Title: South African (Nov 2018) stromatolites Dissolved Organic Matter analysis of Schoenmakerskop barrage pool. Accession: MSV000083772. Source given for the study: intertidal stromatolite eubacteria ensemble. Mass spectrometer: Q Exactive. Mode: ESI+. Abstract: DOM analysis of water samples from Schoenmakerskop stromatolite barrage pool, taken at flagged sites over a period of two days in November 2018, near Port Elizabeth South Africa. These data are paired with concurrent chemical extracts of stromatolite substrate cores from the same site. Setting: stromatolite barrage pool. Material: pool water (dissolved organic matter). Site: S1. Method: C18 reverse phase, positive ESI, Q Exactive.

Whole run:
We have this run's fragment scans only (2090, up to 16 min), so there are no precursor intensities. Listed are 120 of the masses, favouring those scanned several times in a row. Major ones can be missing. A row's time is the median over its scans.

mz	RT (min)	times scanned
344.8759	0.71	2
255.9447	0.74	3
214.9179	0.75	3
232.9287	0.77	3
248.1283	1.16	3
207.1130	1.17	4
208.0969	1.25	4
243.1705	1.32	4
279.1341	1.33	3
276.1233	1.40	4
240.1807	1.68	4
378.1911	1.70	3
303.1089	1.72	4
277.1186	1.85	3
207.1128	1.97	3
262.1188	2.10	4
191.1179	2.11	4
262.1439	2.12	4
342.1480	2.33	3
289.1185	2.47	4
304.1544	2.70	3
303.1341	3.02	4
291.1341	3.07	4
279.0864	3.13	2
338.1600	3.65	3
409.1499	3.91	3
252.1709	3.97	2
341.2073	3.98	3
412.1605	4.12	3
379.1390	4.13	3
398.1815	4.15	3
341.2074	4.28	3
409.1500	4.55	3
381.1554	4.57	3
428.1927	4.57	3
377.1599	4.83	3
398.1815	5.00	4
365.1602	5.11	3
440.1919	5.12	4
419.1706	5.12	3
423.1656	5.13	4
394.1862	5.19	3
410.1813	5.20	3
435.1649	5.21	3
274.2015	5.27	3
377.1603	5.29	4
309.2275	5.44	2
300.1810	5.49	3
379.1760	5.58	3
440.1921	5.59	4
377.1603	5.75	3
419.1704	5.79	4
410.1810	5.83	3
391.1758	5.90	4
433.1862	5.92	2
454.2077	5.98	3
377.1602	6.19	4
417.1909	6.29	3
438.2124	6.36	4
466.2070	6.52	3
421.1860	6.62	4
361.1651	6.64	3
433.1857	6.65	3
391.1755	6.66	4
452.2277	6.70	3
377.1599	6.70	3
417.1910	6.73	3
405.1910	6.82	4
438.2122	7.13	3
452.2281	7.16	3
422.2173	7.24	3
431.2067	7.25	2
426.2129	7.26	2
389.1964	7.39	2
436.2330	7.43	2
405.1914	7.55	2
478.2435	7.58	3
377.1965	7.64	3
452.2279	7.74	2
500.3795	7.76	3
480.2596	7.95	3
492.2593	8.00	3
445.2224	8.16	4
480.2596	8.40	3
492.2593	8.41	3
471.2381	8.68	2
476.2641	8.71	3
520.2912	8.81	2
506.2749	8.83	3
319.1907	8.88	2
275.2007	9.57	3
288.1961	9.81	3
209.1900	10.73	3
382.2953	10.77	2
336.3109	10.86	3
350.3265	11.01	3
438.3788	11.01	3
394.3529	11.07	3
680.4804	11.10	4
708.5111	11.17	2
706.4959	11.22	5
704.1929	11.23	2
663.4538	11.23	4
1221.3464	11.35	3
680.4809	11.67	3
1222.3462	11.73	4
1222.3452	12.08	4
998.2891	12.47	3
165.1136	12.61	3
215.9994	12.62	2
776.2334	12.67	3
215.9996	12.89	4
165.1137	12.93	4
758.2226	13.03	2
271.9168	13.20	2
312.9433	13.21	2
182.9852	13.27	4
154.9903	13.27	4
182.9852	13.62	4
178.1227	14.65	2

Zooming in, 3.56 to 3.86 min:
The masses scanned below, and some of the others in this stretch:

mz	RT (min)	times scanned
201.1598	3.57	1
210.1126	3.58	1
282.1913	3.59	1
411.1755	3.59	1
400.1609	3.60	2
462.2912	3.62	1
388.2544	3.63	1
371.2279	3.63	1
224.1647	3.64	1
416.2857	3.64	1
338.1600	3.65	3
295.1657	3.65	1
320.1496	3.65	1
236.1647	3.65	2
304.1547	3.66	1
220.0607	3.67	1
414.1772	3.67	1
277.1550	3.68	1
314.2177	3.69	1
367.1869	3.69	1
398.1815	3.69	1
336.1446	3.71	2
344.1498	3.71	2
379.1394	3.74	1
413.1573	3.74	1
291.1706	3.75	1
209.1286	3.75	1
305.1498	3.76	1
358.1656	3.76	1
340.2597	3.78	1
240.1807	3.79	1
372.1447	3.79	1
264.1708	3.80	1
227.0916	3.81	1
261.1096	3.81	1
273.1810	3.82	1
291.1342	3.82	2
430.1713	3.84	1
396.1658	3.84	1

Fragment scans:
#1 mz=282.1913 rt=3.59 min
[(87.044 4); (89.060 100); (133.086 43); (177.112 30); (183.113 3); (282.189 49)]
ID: Likely 18-Crown-6, C1COCCOCCOCCOCCOCCO1 (C12H24O6, [M+NH4]+). Estimated probability 0.79. Class: Organooxygen compounds.
Structure candidates for C12H24O6 [M+NH4]+, most likely first:
- 18-Crown-6, C1COCCOCCOCCOCCOCCO1 (0.79)
- other (0.21)
Peak formulas, by exact mass:
- m/z 89.060 C4H9O2+
- m/z 133.086 C6H13O3+
- m/z 177.112 C8H17O4+
- m/z 282.189 C12H28NO6+ precursor

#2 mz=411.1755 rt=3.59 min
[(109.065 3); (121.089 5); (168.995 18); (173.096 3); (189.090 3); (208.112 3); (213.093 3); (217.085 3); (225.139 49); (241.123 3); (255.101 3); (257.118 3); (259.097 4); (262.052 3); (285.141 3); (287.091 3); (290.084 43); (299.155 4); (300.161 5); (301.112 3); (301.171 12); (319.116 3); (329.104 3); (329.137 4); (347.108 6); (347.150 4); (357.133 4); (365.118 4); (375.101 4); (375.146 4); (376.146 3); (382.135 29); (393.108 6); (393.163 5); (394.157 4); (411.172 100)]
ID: Low-mass fragments fit 109.065 C7H9O+. No confident formula. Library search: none.

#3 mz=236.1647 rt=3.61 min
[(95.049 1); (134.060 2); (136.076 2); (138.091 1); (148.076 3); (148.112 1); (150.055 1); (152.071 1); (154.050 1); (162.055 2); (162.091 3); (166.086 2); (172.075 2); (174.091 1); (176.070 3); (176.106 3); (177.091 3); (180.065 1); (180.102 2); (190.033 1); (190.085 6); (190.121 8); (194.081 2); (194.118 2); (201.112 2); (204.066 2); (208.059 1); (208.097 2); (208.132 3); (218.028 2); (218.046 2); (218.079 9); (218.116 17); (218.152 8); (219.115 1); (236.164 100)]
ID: Tentative composition C14H22NO2+.

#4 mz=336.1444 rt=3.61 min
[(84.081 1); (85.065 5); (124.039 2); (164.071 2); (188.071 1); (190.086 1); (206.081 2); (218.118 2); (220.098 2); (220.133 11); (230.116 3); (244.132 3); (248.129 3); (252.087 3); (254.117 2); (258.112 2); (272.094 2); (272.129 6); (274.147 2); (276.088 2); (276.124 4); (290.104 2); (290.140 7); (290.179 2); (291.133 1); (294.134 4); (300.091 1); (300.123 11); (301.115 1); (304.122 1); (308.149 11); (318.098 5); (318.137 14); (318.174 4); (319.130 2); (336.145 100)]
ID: Tentative composition C17H22NO6+. Estimated probability 0.59.
Peak formulas, by exact mass:
- m/z 84.081 C5H10N+
- m/z 85.065 C5H9O+
- m/z 124.039 C6H6NO2+
- m/z 164.071 C9H10NO2+
- m/z 188.071 C11H10NO2+
- m/z 190.086 C11H12NO2+
- m/z 206.081 C11H12NO3+
- m/z 218.118 C13H16NO2+
- m/z 220.133 C13H18NO2+
- m/z 248.129 C14H18NO3+ (C3H4O3 lost)
- m/z 252.087 C12H14NO5+ (C5H8O lost)
- m/z 254.117 C16H16NO2+
- m/z 258.112 C15H16NO3+ (C2H6O3 lost)
- m/z 272.129 C16H18NO3+ (CH2O2 + H2O lost)
- m/z 276.088 C14H14NO5+ (C3H8O lost)
- m/z 276.124 C15H18NO4+ (C2H4O2 lost)
- m/z 294.134 C15H20NO5+ (C2H2O lost)
- m/z 300.123 C17H18NO4+ (2 H2O lost)
- m/z 308.149 C16H22NO5+ (CO lost)
- m/z 336.145 C17H22NO6+ precursor

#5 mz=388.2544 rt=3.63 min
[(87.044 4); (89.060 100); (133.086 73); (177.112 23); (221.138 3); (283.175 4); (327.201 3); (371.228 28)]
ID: [M+NH4]+ of C16H34O9: Octaethylene glycol, OCCOCCOCCOCCOCCOCCOCCOCCO. Estimated probability 0.91. Class: Organooxygen compounds.
Structure candidates for C16H34O9 [M+NH4]+, most likely first:
- Octaethylene glycol, OCCOCCOCCOCCOCCOCCOCCOCCO (0.91)
- other (0.09)
Peak formulas, by exact mass:
- m/z 87.044 C4H7O2+
- m/z 89.060 C4H9O2+
- m/z 133.086 C6H13O3+
- m/z 177.112 C8H17O4+
- m/z 371.228 C16H35O9+ (NH3 lost)

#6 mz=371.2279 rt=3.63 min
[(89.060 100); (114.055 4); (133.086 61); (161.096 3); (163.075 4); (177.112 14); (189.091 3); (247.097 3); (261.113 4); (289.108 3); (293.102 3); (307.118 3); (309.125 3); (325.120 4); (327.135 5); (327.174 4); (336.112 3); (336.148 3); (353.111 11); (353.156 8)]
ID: Elutes with scan 5, and together they fit one molecule, C16H34O9, as [M+NH4]+ there and [M+H]+ here. From this scan alone: Tentative formulas, best first: C16H35O9+ 0.71. Top candidate: [M+H]+ of C16H34O9. Under C16H35O9+: assigned ions: 177.112 C8H17O4+, 133.086 C6H13O3+, 89.060 C4H9O2+. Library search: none.

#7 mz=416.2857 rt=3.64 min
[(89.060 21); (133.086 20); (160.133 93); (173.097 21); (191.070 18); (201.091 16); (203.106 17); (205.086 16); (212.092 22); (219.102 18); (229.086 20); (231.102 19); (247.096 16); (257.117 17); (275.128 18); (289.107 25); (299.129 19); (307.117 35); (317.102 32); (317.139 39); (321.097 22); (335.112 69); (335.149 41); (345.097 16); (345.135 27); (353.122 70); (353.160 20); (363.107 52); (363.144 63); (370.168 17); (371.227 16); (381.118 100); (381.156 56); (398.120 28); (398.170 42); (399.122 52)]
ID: Tentative composition C18H42NO9+. A better scan would help confirm this. Much of the strong signal is not assigned to this ion.

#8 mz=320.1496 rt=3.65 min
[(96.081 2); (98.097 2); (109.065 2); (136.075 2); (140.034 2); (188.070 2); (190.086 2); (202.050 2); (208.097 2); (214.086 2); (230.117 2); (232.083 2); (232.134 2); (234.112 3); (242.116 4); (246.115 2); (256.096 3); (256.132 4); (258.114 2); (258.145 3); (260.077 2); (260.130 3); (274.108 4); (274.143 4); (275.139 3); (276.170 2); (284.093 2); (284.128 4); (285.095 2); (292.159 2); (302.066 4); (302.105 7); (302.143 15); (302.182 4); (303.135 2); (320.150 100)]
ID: Tentative composition C17H22NO5+.

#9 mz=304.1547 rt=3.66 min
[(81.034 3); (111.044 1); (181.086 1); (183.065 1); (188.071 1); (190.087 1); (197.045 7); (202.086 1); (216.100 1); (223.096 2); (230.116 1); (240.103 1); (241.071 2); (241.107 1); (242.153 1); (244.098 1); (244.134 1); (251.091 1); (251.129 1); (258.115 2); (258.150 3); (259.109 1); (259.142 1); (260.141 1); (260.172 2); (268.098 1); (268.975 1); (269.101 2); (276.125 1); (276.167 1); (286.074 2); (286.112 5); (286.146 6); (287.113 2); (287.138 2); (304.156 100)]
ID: Mass differences fit CH2O2 to 258.150, C2H4O2 to 244.134. Low-mass fragments fit 111.044 C6H7O2+, 81.034 C5H5O+. No confident formula. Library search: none.

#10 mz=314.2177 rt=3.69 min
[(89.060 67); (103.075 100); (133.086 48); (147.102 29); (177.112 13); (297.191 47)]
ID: Likely hexaethylene glycol monomethyl ether, COCCOCCOCCOCCOCCOCCO (C13H28O7, [M+NH4]+). Estimated probability 0.80. Class: Organooxygen compounds.
Structure candidates for C13H28O7 [M+NH4]+, most likely first:
- hexaethylene glycol monomethyl ether, COCCOCCOCCOCCOCCOCCO (0.80)
- other (0.20)
Peak formulas, by exact mass:
- m/z 89.060 C4H9O2+
- m/z 103.075 C5H11O2+
- m/z 133.086 C6H13O3+
- m/z 147.102 C7H15O3+
- m/z 297.191 C13H29O7+ (NH3 lost)

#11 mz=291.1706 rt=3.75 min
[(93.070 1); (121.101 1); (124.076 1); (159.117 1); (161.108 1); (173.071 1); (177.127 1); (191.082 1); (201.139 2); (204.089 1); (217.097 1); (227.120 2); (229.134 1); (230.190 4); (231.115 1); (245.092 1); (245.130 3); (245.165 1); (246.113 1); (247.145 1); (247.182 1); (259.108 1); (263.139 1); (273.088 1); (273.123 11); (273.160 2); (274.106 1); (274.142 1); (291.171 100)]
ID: Tentative composition C16H23N2O3+. Another ion of the same compound would help confirm this.

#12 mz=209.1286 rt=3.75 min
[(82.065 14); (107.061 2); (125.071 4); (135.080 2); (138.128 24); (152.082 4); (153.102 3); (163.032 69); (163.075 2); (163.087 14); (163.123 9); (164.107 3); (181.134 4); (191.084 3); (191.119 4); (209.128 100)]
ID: Tentative composition C11H17N2O2+.

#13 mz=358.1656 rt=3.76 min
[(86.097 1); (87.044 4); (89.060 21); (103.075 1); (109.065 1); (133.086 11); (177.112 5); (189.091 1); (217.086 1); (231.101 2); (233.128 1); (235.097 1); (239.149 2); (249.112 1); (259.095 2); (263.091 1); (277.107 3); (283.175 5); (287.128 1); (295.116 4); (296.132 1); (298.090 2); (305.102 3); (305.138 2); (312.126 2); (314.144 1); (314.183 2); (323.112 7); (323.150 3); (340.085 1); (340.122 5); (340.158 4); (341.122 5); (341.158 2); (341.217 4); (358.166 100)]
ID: Low-mass fragments fit 133.086 C6H13O3+, 109.065 C7H9O+, 103.075 C5H11O2+, 89.060 C4H9O2+, 87.044 C4H7O2+, 86.097 C5H12N+. Commonly read as 133.086 (polyethylene glycol unit), 89.060 (polyethylene glycol unit), though other structures fit. No confident formula. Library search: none.

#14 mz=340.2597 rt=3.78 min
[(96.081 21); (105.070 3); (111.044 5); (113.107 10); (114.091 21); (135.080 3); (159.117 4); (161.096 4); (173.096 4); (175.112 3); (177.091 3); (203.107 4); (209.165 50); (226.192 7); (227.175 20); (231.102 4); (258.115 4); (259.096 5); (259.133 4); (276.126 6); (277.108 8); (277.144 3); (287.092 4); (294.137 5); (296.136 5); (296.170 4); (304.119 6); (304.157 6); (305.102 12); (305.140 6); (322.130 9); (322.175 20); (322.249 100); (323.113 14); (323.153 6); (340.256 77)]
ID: Mass differences fit H2O to 322.249. Tentative formulas, best first: C18H34N3O3+ 0.91. Top candidate: [M+H]+ of C18H33N3O3. Under C18H34N3O3+: fragment formulas: 322.249 C18H32N3O2+, 227.175 C12H23N2O2+, 226.192 C12H24N3O+, 209.165 C12H21N2O+, 114.091 C6H12NO+, 113.107 C6H13N2+, 111.044 C6H7O2+, 96.081 C6H10N+. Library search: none.

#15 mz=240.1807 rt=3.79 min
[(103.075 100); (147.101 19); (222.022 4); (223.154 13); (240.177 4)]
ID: [M+NH4]+ of C10H22O5: Tetraglyme, COCCOCCOCCOCCOC. Estimated probability 0.97. Class: Organooxygen compounds.
Structure candidates for C10H22O5 [M+NH4]+, most likely first:
- Tetraglyme, COCCOCCOCCOCCOC (0.97)
- other (0.03)
Peak formulas, by exact mass:
- m/z 103.075 C5H11O2+
- m/z 147.101 C7H15O3+
- m/z 223.154 C10H23O5+ (NH3 lost)

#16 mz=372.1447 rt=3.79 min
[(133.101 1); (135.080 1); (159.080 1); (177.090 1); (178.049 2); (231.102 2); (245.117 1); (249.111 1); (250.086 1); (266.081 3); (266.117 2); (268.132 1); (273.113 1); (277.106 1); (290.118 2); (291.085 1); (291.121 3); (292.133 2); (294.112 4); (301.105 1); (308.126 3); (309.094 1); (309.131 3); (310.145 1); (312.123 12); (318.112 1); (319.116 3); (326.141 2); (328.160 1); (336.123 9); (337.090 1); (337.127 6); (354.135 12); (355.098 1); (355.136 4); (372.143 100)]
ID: Ion C20H22NO6+, likely [M+H]+ of C20H21NO6; structure open. Estimated probability 0.82.
Peak formulas, by exact mass:
- m/z 133.101 C10H13+
- m/z 135.080 C9H11O+
- m/z 159.080 C11H11O+
- m/z 178.049 C9H8NO3+
- m/z 231.102 C14H15O3+
- m/z 245.117 C15H17O3+
- m/z 249.111 C14H17O4+
- m/z 250.086 C16H12NO2+
- m/z 266.081 C16H12NO3+
- m/z 266.117 C17H16NO2+
- m/z 268.132 C17H18NO2+
- m/z 273.113 C16H17O4+ (C4H5NO2 lost)
- m/z 277.106 C15H17O5+ (C5H5NO lost)
- m/z 290.118 C19H16NO2+
- m/z 292.133 C19H18NO2+ (CH4O4 lost)
- m/z 294.112 C18H16NO3+ (C2H6O3 lost)
- m/z 308.126 C16H20O6+•
- m/z 310.145 C19H20NO3+ (CH2O3 lost)
- m/z 312.123 C18H18NO4+ (C2H4O2 lost)
- m/z 318.112 C20H16NO3+ (3 H2O lost)
- m/z 336.123 C20H18NO4+ (2 H2O lost)
- m/z 372.143 C20H22NO6+ precursor

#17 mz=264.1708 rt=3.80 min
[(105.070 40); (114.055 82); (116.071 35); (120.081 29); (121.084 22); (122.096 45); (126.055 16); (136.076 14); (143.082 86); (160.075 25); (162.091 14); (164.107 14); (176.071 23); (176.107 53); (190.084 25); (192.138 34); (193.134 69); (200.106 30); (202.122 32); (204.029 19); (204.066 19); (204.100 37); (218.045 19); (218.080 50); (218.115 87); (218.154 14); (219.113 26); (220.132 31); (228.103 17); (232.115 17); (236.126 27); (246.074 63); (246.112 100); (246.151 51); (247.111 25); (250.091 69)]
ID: Mass differences fit C2H7N to 219.113. Low-mass fragments fit 164.107 C10H14NO+, 143.082 C6H11N2O2+, 136.076 C8H10NO+, 126.055 C6H8NO2+, 122.096 C8H12N+, 120.081 C8H10N+, 116.071 C5H10NO2+, 114.055 C5H8NO2+, 105.070 C8H9+. Commonly read as 120.081 (phenylalanine immonium), though other structures fit. No confident formula. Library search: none.

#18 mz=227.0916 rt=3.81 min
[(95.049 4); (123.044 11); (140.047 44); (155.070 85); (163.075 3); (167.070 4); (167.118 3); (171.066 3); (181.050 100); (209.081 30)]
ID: Tentatively COc1cc(C(=O)CCO)cc(OC)c1O or a related isomer (C11H14O5, [M+H]+). Estimated probability 0.50. Class: Organooxygen compounds.
Structure candidates for C11H14O5 [M+H]+, most likely first:
- COc1cc(C(=O)CCO)cc(OC)c1O (0.40)
- other (0.60)
Peak formulas, by exact mass:
- m/z 123.044 C7H7O2+
- m/z 140.047 C7H8O3+•
- m/z 155.070 C8H11O3+ (C3H4O2 lost)
- m/z 167.070 C9H11O3+ (C2H4O2 lost)
- m/z 181.050 C9H9O4+ (C2H6O lost)
- m/z 209.081 C11H13O4+ (H2O lost)

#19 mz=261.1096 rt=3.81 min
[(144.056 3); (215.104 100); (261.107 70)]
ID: Comes out with scan 15, and together they fit one molecule, C10H22O5, as [M+NH4]+ there and [M+K]+ here. Without that clue: Mass differences fit CH2O2 to 215.104. Tentative formulas, best first: C10H22KO5+ 0.11. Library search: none.

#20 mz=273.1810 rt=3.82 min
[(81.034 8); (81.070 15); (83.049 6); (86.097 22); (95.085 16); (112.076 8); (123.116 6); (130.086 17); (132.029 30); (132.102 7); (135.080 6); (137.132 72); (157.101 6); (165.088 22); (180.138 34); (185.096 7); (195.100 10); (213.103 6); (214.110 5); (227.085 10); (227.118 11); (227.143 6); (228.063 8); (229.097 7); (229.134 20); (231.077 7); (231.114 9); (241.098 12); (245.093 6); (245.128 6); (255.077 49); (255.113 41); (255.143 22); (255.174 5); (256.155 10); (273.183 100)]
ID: Ion formula C13H25N2O4+; adduct and structure open. A better scan would help confirm this. Estimated probability 0.92.
Peak formulas, by exact mass:
- m/z 81.034 C5H5O+
- m/z 81.070 C6H9+
- m/z 83.049 C5H7O+
- m/z 86.097 C5H12N+
- m/z 95.085 C7H11+
- m/z 112.076 C6H10NO+
- m/z 123.116 C9H15+
- m/z 130.086 C6H12NO2+
- m/z 132.029 C4H6NO4+
- m/z 132.102 C6H14NO2+
- m/z 135.080 C9H11O+
- m/z 137.132 C10H17+
- m/z 157.101 C12H13+
- m/z 180.138 C11H18NO+ (C2H7NO3 lost)
- m/z 256.155 C13H22NO4+ (NH3 lost)
- m/z 273.183 C13H25N2O4+ precursor

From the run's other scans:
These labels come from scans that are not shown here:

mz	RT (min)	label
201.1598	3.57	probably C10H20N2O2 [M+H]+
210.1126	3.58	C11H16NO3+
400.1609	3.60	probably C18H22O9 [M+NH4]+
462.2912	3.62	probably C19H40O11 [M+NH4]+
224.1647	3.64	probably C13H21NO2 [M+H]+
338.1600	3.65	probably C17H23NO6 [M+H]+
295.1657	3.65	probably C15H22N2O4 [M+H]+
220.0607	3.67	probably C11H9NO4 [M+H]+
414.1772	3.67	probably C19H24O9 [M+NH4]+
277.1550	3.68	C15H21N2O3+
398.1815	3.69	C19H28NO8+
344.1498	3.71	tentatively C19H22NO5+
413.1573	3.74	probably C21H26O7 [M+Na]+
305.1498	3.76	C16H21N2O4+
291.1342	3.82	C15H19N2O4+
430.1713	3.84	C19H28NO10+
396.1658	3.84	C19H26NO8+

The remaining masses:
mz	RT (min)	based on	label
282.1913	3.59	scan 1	likely 18-Crown-6, C12H24O6 [M+NH4]+, usually a lab contaminant
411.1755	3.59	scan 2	unlabelled
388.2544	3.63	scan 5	Octaethylene glycol, C16H34O9 [M+NH4]+, usually a lab contaminant
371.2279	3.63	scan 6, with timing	probably [M+H]+ of the molecule that gives 388.2544 (Octaethylene glycol), usually a lab contaminant
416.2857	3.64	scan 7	tentatively C18H42NO9+ (the spectrum may be mixed)
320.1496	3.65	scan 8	tentatively C17H22NO5+
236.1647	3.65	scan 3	tentatively C14H22NO2+
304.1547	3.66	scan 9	unlabelled
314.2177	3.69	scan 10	likely hexaethylene glycol monomethyl ether, C13H28O7 [M+NH4]+, usually a lab contaminant
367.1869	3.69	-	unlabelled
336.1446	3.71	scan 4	tentatively C17H22NO6+
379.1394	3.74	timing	probably [M+H-H2O]+ of the molecule that gives 414.1772 (C19H24O9)
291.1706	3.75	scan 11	tentatively C16H23N2O3+
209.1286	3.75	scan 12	tentatively C11H17N2O2+
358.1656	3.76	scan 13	unlabelled
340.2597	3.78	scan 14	unlabelled
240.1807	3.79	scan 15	Tetraglyme, C10H22O5 [M+NH4]+, usually a lab contaminant
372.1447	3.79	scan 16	probably C20H21NO6 [M+H]+
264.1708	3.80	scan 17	unlabelled
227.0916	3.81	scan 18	tentatively COc1cc(C(=O)CCO)cc(OC)c1O or an isomer, C11H14O5 [M+H]+
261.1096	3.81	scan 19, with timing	probably [M+K]+ of the molecule that gives 240.1807 (Tetraglyme), usually a lab contaminant
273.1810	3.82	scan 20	probably C13H25N2O4+

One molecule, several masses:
- At 3.63 min, 2 masses probably come from one molecule, Octaethylene glycol (C16H34O9), usually a lab contaminant: 388.2544 [M+NH4]+ and 371.2279 [M+H]+.
- At 3.67 min, 2 masses probably come from one molecule, C19H24O9: 414.1772 [M+NH4]+ and 379.1394 [M+H-H2O]+.
- At 3.79 min, 2 masses probably come from one molecule, Tetraglyme (C10H22O5), usually a lab contaminant: 240.1807 [M+NH4]+ and 261.1096 [M+K]+.